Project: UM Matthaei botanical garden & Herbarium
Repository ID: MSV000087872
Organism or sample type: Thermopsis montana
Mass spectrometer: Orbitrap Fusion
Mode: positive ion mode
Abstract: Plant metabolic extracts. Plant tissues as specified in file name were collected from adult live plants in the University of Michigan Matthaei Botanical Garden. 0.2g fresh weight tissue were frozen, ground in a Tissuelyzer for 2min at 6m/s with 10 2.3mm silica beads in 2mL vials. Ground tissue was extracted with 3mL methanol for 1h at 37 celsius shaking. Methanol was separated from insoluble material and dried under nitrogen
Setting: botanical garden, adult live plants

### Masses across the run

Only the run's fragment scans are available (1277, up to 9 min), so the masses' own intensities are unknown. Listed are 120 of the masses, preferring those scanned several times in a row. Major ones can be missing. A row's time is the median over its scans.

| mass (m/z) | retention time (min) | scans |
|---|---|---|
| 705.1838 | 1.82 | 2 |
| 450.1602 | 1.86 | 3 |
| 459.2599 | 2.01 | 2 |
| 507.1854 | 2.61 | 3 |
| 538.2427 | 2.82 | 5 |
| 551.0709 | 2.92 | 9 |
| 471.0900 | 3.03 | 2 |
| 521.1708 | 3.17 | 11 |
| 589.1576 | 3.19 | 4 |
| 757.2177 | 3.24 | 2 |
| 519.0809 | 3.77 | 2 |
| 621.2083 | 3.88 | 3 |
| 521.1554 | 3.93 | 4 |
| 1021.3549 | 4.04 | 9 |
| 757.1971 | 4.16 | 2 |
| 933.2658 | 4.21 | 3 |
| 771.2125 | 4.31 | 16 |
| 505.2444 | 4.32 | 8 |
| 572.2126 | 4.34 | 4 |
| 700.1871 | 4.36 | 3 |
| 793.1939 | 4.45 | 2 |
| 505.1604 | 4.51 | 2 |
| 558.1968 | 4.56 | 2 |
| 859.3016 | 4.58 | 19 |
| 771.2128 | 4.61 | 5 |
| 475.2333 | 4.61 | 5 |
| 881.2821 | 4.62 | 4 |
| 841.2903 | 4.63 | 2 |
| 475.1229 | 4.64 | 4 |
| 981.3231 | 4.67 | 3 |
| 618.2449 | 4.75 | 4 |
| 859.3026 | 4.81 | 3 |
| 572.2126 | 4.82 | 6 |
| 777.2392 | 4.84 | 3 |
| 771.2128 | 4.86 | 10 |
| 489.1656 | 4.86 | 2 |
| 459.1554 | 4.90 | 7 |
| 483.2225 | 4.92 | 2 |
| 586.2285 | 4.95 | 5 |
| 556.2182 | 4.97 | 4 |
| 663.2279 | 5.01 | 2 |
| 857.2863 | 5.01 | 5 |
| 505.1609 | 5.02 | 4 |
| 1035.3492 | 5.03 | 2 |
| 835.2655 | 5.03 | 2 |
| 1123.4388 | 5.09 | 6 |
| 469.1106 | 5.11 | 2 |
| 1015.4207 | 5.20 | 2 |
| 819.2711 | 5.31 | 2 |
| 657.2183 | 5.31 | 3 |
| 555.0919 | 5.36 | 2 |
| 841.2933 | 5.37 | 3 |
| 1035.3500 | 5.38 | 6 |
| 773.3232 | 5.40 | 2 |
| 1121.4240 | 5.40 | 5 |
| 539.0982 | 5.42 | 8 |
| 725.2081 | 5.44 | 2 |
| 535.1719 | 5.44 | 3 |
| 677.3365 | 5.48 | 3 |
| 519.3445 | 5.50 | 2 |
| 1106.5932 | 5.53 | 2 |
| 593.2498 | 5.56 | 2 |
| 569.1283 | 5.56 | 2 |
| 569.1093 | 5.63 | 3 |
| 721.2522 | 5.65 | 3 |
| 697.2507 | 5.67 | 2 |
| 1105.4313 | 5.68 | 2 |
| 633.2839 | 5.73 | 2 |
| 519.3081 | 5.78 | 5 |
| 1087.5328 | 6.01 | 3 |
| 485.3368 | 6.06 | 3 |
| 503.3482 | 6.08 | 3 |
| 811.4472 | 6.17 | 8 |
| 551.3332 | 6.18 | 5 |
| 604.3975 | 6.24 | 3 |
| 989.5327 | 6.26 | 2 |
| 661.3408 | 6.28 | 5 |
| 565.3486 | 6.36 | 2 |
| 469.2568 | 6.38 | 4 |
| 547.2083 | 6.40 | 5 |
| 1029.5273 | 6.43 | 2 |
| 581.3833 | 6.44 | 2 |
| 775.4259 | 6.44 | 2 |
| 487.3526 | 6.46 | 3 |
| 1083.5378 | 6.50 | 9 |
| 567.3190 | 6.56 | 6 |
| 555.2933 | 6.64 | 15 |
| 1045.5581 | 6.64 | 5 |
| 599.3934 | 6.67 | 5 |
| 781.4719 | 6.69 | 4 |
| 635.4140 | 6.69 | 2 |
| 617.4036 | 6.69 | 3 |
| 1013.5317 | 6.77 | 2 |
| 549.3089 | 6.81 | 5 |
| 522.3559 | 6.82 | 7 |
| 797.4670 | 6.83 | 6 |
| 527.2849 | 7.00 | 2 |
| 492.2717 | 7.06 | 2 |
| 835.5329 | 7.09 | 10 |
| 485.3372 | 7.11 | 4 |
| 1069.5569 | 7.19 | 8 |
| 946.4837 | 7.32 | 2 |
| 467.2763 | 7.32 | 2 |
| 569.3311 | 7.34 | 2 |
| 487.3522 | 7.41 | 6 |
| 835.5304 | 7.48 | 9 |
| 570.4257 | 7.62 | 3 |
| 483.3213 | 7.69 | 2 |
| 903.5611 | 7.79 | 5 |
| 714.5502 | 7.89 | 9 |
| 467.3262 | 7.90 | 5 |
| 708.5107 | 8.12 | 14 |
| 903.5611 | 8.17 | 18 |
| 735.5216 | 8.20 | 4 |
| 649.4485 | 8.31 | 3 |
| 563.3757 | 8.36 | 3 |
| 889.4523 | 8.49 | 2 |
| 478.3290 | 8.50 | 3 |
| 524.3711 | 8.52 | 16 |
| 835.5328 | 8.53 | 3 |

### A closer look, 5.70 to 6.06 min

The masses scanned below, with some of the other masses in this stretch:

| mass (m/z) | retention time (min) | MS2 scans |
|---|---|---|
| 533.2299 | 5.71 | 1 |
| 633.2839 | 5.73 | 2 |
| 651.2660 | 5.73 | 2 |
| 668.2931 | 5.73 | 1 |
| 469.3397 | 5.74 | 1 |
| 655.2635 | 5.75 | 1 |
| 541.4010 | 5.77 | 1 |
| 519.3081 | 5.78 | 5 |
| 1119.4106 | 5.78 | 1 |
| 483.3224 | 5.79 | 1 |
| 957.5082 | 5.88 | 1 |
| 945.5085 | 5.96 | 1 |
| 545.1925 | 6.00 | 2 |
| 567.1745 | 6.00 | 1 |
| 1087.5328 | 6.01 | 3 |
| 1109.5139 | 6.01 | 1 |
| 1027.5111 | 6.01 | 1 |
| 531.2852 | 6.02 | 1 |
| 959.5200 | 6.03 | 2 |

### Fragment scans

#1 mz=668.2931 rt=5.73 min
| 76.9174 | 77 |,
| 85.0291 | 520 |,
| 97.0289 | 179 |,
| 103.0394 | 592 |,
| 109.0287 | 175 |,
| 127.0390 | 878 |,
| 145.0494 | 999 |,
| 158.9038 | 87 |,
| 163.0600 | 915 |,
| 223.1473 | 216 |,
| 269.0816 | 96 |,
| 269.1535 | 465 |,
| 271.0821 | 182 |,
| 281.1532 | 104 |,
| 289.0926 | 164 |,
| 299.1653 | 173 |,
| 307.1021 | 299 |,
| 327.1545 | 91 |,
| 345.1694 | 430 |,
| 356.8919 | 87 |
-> Low-mass fragments fit 109.0287 C6H5O2+, 103.0394 C4H7O3+, 97.0289 C5H5O2+, 85.0291 C4H5O2+. Formula candidates: C32H46NO14+ 0.36.

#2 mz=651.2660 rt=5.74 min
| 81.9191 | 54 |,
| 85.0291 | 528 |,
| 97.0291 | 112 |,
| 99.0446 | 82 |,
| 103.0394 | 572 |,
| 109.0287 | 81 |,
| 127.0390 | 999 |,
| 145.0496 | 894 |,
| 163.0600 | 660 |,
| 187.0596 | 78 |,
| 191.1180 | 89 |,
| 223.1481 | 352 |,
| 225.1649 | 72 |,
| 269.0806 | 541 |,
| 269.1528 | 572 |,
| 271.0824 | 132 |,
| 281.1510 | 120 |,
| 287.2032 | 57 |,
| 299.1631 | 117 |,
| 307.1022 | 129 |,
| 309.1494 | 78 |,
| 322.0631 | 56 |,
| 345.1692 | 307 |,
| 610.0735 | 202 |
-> Tentative composition C32H43O14+. Confidence 0.51.
Annotated peaks: 345.1692 C20H25O5+; 309.1494 C20H21O3+; 307.1022 C12H19O9+; 299.1631 C19H23O3+; 269.1528 C18H21O2+; 269.0806 C16H13O4+; 225.1649 C17H21+; 223.1481 C17H19+; 187.0596 C8H11O5+; 163.0600 C6H11O5+; 145.0496 C6H9O4+; 127.0390 C6H7O3+; 109.0287 C6H5O2+; 103.0394 C4H7O3+; 99.0446 C5H7O2+; 97.0291 C5H5O2+; 85.0291 C4H5O2+

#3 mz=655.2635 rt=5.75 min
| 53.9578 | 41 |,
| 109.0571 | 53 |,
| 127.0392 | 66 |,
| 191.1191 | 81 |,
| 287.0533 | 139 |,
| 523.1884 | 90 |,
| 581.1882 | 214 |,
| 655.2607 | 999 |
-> Tentative composition C31H43O15+. Another ion of the same compound would help confirm this.

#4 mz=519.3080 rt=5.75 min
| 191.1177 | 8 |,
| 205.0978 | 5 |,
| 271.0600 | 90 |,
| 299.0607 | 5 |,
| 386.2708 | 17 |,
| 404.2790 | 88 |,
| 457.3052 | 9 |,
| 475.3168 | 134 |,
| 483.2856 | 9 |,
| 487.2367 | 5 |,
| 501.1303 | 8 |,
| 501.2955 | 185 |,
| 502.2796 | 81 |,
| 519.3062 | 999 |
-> Tentative composition C31H44NaO5+. Another ion of the same compound would help confirm this. Confidence 0.77.
Annotated peaks: 519.3062 precursor; 501.2955 C31H42NaO4+ loss of H2O; 475.3168 C30H44NaO3+ loss of CO2; 271.0600 C15H11O5+

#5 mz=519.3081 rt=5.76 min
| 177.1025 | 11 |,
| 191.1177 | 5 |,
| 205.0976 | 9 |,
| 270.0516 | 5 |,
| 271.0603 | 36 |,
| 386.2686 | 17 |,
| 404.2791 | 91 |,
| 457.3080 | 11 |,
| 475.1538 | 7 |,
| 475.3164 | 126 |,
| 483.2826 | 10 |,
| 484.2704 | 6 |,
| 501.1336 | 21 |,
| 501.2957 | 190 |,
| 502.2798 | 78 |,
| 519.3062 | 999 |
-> Tentative composition C31H44NaO5+. Another ion of the same compound would help confirm this. Confidence 0.78.
Annotated peaks: 519.3062 precursor; 501.2957 C31H42NaO4+ loss of H2O; 475.3164 C30H44NaO3+ loss of CO2; 457.3080 C30H42NaO2+ loss of CH2O3; 271.0603 C15H11O5+

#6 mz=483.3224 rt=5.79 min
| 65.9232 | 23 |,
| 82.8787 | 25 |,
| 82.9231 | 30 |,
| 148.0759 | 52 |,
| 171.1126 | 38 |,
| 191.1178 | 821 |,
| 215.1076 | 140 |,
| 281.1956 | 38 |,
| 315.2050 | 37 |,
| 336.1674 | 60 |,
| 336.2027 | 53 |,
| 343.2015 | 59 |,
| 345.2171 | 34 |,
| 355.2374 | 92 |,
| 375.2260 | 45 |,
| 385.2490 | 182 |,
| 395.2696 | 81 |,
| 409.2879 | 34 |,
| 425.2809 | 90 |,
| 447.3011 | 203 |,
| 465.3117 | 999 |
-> Ion formula C29H43N2O4+; adduct and structure open. Confidence 0.98.
Annotated peaks: 465.3117 C29H41N2O3+ loss of H2O; 447.3011 C29H39N2O2+ loss of 2 H2O; 425.2809 C26H37N2O3+ loss of C3H6O; 395.2696 C25H35N2O2+ loss of C4H8O2; 385.2490 C23H33N2O3+ loss of C6H10O; 355.2374 C22H31N2O2+ loss of C7H12O2; 343.2015 C20H27N2O3+ loss of C9H16O; 215.1076 C14H15O2+; 191.1178 C11H15N2O+; 148.0759 C9H10NO+

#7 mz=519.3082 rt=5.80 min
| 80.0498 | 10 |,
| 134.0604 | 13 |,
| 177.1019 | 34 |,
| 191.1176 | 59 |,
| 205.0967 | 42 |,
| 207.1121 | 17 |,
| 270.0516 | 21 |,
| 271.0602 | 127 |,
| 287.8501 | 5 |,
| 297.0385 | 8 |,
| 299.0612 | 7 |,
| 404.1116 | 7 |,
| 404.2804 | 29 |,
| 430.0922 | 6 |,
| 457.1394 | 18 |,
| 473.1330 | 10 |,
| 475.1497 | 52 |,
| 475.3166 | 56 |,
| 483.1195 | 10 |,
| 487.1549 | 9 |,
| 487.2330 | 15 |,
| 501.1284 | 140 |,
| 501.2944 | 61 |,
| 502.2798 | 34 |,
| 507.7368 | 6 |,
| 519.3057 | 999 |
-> Tentative composition C31H44NaO5+. Another ion of the same compound would help confirm this.

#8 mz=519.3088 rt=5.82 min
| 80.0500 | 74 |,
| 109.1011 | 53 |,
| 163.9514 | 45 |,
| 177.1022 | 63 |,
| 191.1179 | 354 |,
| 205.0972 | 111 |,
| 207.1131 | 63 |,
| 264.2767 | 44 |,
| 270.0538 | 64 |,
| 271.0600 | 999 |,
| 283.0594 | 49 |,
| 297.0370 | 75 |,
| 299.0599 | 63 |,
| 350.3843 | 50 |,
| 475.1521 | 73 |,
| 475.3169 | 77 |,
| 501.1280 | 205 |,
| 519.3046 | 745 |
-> Low-mass fragments fit 109.1011 C8H13+, 80.0500 C5H6N+.

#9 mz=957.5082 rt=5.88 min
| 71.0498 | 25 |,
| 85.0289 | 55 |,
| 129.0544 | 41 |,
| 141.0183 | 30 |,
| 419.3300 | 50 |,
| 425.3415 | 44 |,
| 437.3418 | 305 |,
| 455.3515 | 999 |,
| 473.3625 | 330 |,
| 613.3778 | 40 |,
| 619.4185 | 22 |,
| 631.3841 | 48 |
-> Likely formula C48H76O19 ([M+H]+, ion C48H77O19+). Confidence 0.93.
Structure candidates for C48H76O19 [M+H]+, most likely first: CC1OC(OC2C(OC3C(OC4CCC5(C)C(CCC6(C)C5CC=C5C7CC(C)(C)CC(O)C7(C)CC(=O)C56C)C4(C)CO)OC(C(=O)O)C(O)C3O)OC(CO)C(O)C2O)C(O)C(O)C1O 0.07; CC1OC(OC2C(OC3C(OC4CCC5(C)C(CCC6(C)C5C(=O)C=C5C7CC(C)(C)CC(O)C7(C)CCC56C)C4(C)CO)OC(C(=O)O)C(O)C3O)OC(CO)C(O)C2O)C(O)C(O)C1O 0.04; none of these 0.89
Annotated peaks: 631.3841 C36H55O9+; 473.3625 C30H49O4+; 455.3515 C30H47O3+; 437.3418 C30H45O2+; 425.3415 C29H45O2+; 419.3300 C30H43O+; 129.0544 C6H9O3+; 85.0289 C4H5O2+

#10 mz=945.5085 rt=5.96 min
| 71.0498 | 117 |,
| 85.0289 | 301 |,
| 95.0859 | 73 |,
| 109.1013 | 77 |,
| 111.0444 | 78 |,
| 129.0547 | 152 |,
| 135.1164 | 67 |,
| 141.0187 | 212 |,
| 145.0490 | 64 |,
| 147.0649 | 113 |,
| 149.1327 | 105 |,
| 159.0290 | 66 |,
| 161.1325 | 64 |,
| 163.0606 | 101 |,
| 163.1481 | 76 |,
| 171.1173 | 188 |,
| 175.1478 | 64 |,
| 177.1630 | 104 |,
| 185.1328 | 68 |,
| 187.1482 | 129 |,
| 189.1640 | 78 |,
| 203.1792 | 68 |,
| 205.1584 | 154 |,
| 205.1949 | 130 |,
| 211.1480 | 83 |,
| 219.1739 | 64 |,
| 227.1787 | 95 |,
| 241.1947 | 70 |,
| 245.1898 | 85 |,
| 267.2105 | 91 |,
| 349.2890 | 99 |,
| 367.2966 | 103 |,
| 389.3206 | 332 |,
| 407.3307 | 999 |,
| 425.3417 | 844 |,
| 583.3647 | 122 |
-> Likely formula C47H76O19 ([M+H]+, ion C47H77O19+). Confidence 0.98.
Annotated peaks: 583.3647 C35H51O7+; 425.3417 C29H45O2+; 407.3307 C29H43O+; 389.3206 C29H41+; 349.2890 C26H37+; 267.2105 C20H27+; 245.1898 C17H25O+; 241.1947 C18H25+; 227.1787 C17H23+; 219.1739 C15H23O+; 211.1480 C16H19+; 205.1949 C15H25+; 205.1584 C14H21O+; 203.1792 C15H23+; 189.1640 C14H21+; 187.1482 C14H19+; 185.1328 C14H17+; 177.1630 C13H21+; 175.1478 C13H19+; 171.1173 C13H15+; 163.1481 C12H19+; 163.0606 C6H11O5+; 161.1325 C12H17+; 159.0290 C6H7O5+; 149.1327 C11H17+; 147.0649 C6H11O4+; 145.0490 C6H9O4+; 141.0187 C6H5O4+; 135.1164 C10H15+; 129.0547 C6H9O3+; 111.0444 C6H7O2+; 109.1013 C8H13+; 95.0859 C7H11+; 85.0289 C4H5O2+; 71.0498 C4H7O+

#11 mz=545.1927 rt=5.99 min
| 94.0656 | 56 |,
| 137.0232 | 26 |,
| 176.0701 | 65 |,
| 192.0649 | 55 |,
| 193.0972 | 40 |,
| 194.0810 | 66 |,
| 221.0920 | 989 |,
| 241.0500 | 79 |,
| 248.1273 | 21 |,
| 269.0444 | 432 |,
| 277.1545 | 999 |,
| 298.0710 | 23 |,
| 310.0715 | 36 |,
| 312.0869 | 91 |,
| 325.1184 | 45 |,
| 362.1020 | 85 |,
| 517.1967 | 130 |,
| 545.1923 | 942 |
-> Tentative composition C30H29N2O8+. Confidence 0.51.
Annotated peaks: 545.1923 precursor; 517.1967 C29H29N2O7+ loss of CO; 362.1020 C21H16NO5+ loss of C9H13NO3; 325.1184 C18H17N2O4+; 312.0869 C17H14NO5+; 277.1545 C15H21N2O3+; 269.0444 C15H9O5+; 241.0500 C14H9O4+; 221.0920 C11H13N2O3+; 194.0810 C10H12NO3+; 193.0972 C10H13N2O2+; 192.0649 C10H10NO3+; 176.0701 C10H10NO2+; 94.0656 C6H8N+

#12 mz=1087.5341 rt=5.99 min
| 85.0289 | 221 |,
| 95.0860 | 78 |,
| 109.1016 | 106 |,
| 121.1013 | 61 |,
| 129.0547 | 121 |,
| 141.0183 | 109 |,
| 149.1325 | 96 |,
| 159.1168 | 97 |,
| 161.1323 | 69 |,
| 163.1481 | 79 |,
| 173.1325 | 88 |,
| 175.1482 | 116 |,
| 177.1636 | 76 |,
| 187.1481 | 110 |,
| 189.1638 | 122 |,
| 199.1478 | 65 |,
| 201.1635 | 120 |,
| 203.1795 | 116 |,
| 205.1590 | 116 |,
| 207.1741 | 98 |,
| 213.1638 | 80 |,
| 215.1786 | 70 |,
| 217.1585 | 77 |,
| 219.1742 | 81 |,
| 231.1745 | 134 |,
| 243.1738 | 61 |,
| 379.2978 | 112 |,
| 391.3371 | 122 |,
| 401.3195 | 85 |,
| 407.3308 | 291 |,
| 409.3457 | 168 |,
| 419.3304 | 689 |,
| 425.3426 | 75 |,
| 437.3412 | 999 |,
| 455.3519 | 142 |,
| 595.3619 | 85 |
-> Ion formula C53H83O23+; adduct and structure open. Confidence 0.98.
Annotated peaks: 455.3519 C30H47O3+; 437.3412 C30H45O2+; 425.3426 C29H45O2+; 419.3304 C30H43O+; 409.3457 C29H45O+; 407.3308 C29H43O+; 401.3195 C30H41+; 391.3371 C29H43+; 243.1738 C17H23O+; 231.1745 C16H23O+; 219.1742 C15H23O+; 217.1585 C15H21O+; 215.1786 C16H23+; 213.1638 C16H21+; 207.1741 C14H23O+; 205.1590 C14H21O+; 203.1795 C15H23+; 201.1635 C15H21+; 199.1478 C15H19+; 189.1638 C14H21+; 187.1481 C14H19+; 177.1636 C13H21+; 175.1482 C13H19+; 173.1325 C13H17+; 163.1481 C12H19+; 161.1323 C12H17+; 159.1168 C12H15+; 149.1325 C11H17+; 141.0183 C6H5O4+; 129.0547 C6H9O3+; 121.1013 C9H13+; 109.1016 C8H13+; 95.0860 C7H11+; 85.0289 C4H5O2+

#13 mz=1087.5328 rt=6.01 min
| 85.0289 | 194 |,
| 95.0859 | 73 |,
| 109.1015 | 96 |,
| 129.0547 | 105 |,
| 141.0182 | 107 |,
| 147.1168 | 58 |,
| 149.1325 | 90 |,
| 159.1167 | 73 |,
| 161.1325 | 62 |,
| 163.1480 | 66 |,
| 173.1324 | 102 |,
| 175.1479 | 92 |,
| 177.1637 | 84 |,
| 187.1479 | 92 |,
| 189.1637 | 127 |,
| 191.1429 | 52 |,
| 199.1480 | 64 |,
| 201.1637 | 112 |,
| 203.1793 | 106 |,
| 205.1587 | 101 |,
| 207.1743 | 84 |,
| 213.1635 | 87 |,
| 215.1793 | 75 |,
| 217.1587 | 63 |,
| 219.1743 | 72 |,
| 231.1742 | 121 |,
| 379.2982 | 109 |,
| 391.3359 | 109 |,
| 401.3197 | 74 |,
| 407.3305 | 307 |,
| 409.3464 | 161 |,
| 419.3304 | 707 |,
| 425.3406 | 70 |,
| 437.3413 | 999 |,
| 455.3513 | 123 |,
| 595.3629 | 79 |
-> Ion formula C53H83O23+; adduct and structure open. Confidence 0.98.
Annotated peaks: 455.3513 C30H47O3+; 437.3413 C30H45O2+; 425.3406 C29H45O2+; 419.3304 C30H43O+; 409.3464 C29H45O+; 407.3305 C29H43O+; 401.3197 C30H41+; 391.3359 C29H43+; 379.2982 C27H39O+; 231.1742 C16H23O+; 219.1743 C15H23O+; 217.1587 C15H21O+; 215.1793 C16H23+; 213.1635 C16H21+; 207.1743 C14H23O+; 205.1587 C14H21O+; 203.1793 C15H23+; 201.1637 C15H21+; 199.1480 C15H19+; 191.1429 C13H19O+; 189.1637 C14H21+; 187.1479 C14H19+; 177.1637 C13H21+; 175.1479 C13H19+; 173.1324 C13H17+; 163.1480 C12H19+; 161.1325 C12H17+; 159.1167 C12H15+; 149.1325 C11H17+; 147.1168 C11H15+; 141.0182 C6H5O4+; 129.0547 C6H9O3+; 109.1015 C8H13+; 95.0859 C7H11+; 85.0289 C4H5O2+

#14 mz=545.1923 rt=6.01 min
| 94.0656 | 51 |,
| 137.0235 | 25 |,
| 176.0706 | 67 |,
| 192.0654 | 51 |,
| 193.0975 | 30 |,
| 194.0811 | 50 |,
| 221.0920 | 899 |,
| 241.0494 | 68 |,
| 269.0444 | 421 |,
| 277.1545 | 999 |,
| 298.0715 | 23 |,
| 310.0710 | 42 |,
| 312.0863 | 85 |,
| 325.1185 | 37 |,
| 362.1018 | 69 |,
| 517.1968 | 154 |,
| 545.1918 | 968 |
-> Tentative composition C30H29N2O8+. Confidence 0.51.
Annotated peaks: 545.1918 precursor; 517.1968 C29H29N2O7+ loss of CO; 362.1018 C21H16NO5+ loss of C9H13NO3; 312.0863 C17H14NO5+; 310.0710 C17H12NO5+; 277.1545 C15H21N2O3+; 269.0444 C15H9O5+; 241.0494 C14H9O4+; 221.0920 C11H13N2O3+; 194.0811 C10H12NO3+; 192.0654 C10H10NO3+; 176.0706 C10H10NO2+; 94.0656 C6H8N+

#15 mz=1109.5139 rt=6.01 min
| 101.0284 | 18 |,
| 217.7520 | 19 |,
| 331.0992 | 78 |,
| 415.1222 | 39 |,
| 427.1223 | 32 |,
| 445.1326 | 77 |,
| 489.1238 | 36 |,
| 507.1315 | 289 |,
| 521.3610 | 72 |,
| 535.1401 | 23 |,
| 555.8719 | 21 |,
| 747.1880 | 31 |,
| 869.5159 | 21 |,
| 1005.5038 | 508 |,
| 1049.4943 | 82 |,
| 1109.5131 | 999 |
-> Ion formula C53H82NaO23+; adduct and structure open. Another ion of the same compound would help confirm this. Confidence 0.96.
Annotated peaks: 1109.5131 precursor; 1049.4943 C51H78NaO21+ loss of C2H4O2; 331.0992 C12H20NaO9+

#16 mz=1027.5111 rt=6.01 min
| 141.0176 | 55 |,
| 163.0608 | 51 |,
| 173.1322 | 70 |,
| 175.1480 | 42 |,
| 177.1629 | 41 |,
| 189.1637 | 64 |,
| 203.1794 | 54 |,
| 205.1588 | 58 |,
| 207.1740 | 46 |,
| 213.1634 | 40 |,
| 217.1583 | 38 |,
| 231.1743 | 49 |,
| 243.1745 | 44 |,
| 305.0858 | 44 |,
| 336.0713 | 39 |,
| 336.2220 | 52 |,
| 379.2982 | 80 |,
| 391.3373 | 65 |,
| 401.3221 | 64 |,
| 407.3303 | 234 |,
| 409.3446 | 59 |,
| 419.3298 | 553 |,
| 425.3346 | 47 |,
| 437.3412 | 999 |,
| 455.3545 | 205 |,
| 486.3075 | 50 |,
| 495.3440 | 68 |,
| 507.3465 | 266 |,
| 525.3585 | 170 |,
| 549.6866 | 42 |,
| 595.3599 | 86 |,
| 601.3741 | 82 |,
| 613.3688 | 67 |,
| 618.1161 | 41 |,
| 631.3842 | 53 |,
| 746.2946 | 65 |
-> Tentative composition C49H80NaO21+. Another ion of the same compound would help confirm this. Confidence 0.83.
Annotated peaks: 613.3688 C34H54NaO8+; 595.3599 C34H52NaO7+; 495.3440 C30H48NaO4+; 455.3545 C30H47O3+; 409.3446 C27H46NaO+; 401.3221 C30H41+; 391.3373 C29H43+; 243.1745 C17H23O+; 231.1743 C16H23O+; 213.1634 C16H21+; 207.1740 C14H23O+; 205.1588 C14H21O+; 203.1794 C15H23+; 189.1637 C14H21+; 175.1480 C13H19+; 173.1322 C13H17+; 163.0608 C6H11O5+; 141.0176 C6H5O4+

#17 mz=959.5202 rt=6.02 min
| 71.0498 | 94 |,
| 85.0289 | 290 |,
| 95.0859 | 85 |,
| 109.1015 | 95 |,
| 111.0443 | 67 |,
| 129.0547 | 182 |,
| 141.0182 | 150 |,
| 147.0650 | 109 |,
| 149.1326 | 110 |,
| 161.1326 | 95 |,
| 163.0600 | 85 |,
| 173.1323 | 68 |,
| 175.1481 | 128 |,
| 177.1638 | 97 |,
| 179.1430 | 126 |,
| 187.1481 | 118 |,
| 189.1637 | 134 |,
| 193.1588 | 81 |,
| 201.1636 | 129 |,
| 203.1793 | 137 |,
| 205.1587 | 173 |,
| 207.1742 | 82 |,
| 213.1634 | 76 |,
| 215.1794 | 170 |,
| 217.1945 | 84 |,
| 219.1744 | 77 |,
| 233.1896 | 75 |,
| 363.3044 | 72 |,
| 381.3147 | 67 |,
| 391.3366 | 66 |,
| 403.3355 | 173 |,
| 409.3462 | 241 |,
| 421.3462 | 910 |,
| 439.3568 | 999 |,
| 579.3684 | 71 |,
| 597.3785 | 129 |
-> Likely formula C48H78O19 ([M+H]+, ion C48H79O19+). Confidence 0.98.
Structure candidates for C48H78O19 [M+H]+, most likely first: CC1OC(OC2C(OC3C(OC4CCC5(C)C(CCC6(C)C5CC=C5C7CC(C)(CO)CC(O)C7(C)CCC56C)C4(C)CO)OC(C(=O)O)C(O)C3O)OC(CO)C(O)C2O)C(O)C(O)C1O 0.20; soyasaponin A3, CC1OC(OC2C(OC3C(OC4CCC5(C)C(CCC6(C)C5CC=C5C7CC(C)(C)C(O)C(O)C7(C)CCC56C)C4(C)CO)OC(C(=O)O)C(O)C3O)OC(CO)C(O)C2O)C(O)C(O)C1O 0.10; none of these 0.70
Annotated peaks: 597.3785 C36H53O7+; 439.3568 C30H47O2+; 421.3462 C30H45O+; 409.3462 C29H45O+; 403.3355 C30H43+; 391.3366 C29H43+; 381.3147 C27H41O+; 363.3044 C27H39+; 233.1896 C16H25O+; 219.1744 C15H23O+; 217.1945 C16H25+; 215.1794 C16H23+; 213.1634 C16H21+; 207.1742 C14H23O+; 205.1587 C14H21O+; 203.1793 C15H23+; 201.1636 C15H21+; 193.1588 C13H21O+; 189.1637 C14H21+; 187.1481 C14H19+; 179.1430 C12H19O+; 177.1638 C13H21+; 175.1481 C13H19+; 173.1323 C13H17+; 163.0600 C6H11O5+; 161.1326 C12H17+; 149.1326 C11H17+; 147.0650 C6H11O4+; 141.0182 C6H5O4+; 129.0547 C6H9O3+; 111.0443 C6H7O2+; 109.1015 C8H13+; 95.0859 C7H11+; 85.0289 C4H5O2+; 71.0498 C4H7O+

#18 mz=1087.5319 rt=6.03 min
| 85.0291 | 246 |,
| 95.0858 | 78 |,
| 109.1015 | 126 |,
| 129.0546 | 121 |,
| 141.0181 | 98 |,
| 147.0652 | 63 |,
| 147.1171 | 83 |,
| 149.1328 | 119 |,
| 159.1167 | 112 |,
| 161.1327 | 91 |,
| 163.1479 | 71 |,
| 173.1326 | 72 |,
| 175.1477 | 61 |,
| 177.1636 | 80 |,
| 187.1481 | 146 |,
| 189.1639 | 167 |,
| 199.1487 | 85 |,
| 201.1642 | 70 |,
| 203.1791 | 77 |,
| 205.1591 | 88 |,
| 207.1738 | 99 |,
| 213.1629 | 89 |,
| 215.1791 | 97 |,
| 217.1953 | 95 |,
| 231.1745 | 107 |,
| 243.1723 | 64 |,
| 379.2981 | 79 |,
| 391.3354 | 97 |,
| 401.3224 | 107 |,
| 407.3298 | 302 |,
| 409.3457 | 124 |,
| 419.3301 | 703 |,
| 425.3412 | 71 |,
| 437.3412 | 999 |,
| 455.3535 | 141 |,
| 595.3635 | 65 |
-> Ion formula C53H83O23+; adduct and structure open. Confidence 0.98.
Annotated peaks: 455.3535 C30H47O3+; 437.3412 C30H45O2+; 425.3412 C29H45O2+; 419.3301 C30H43O+; 409.3457 C29H45O+; 407.3298 C29H43O+; 401.3224 C30H41+; 391.3354 C29H43+; 379.2981 C27H39O+; 231.1745 C16H23O+; 217.1953 C16H25+; 215.1791 C16H23+; 213.1629 C16H21+; 207.1738 C14H23O+; 205.1591 C14H21O+; 203.1791 C15H23+; 201.1642 C15H21+; 199.1487 C15H19+; 189.1639 C14H21+; 187.1481 C14H19+; 177.1636 C13H21+; 175.1477 C13H19+; 173.1326 C13H17+; 163.1479 C12H19+; 161.1327 C12H17+; 159.1167 C12H15+; 149.1328 C11H17+; 147.1171 C11H15+; 147.0652 C6H11O4+; 141.0181 C6H5O4+; 129.0546 C6H9O3+; 109.1015 C8H13+; 95.0858 C7H11+; 85.0291 C4H5O2+

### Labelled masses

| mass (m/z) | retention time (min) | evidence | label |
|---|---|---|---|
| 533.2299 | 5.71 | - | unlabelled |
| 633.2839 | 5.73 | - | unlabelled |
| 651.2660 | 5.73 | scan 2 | tentatively C32H43O14+ |
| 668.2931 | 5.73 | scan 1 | unlabelled |
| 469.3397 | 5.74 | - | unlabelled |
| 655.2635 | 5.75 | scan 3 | tentatively C31H43O15+ |
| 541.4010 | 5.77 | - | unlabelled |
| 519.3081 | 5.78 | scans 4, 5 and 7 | tentatively C31H44NaO5+ |
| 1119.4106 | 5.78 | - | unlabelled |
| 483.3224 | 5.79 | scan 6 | C29H43N2O4+ |
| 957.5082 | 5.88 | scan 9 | probably C48H76O19 [M+H]+ |
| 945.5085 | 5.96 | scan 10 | probably C47H76O19 [M+H]+ |
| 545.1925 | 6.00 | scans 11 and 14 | tentatively C30H29N2O8+ |
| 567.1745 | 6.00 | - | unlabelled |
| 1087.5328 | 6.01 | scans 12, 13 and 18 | C53H83O23+ |
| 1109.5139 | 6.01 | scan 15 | probably C53H82NaO23+ |
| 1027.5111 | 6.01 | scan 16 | tentatively C49H80NaO21+ |
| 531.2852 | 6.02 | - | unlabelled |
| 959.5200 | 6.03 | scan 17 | probably C48H78O19 [M+H]+ |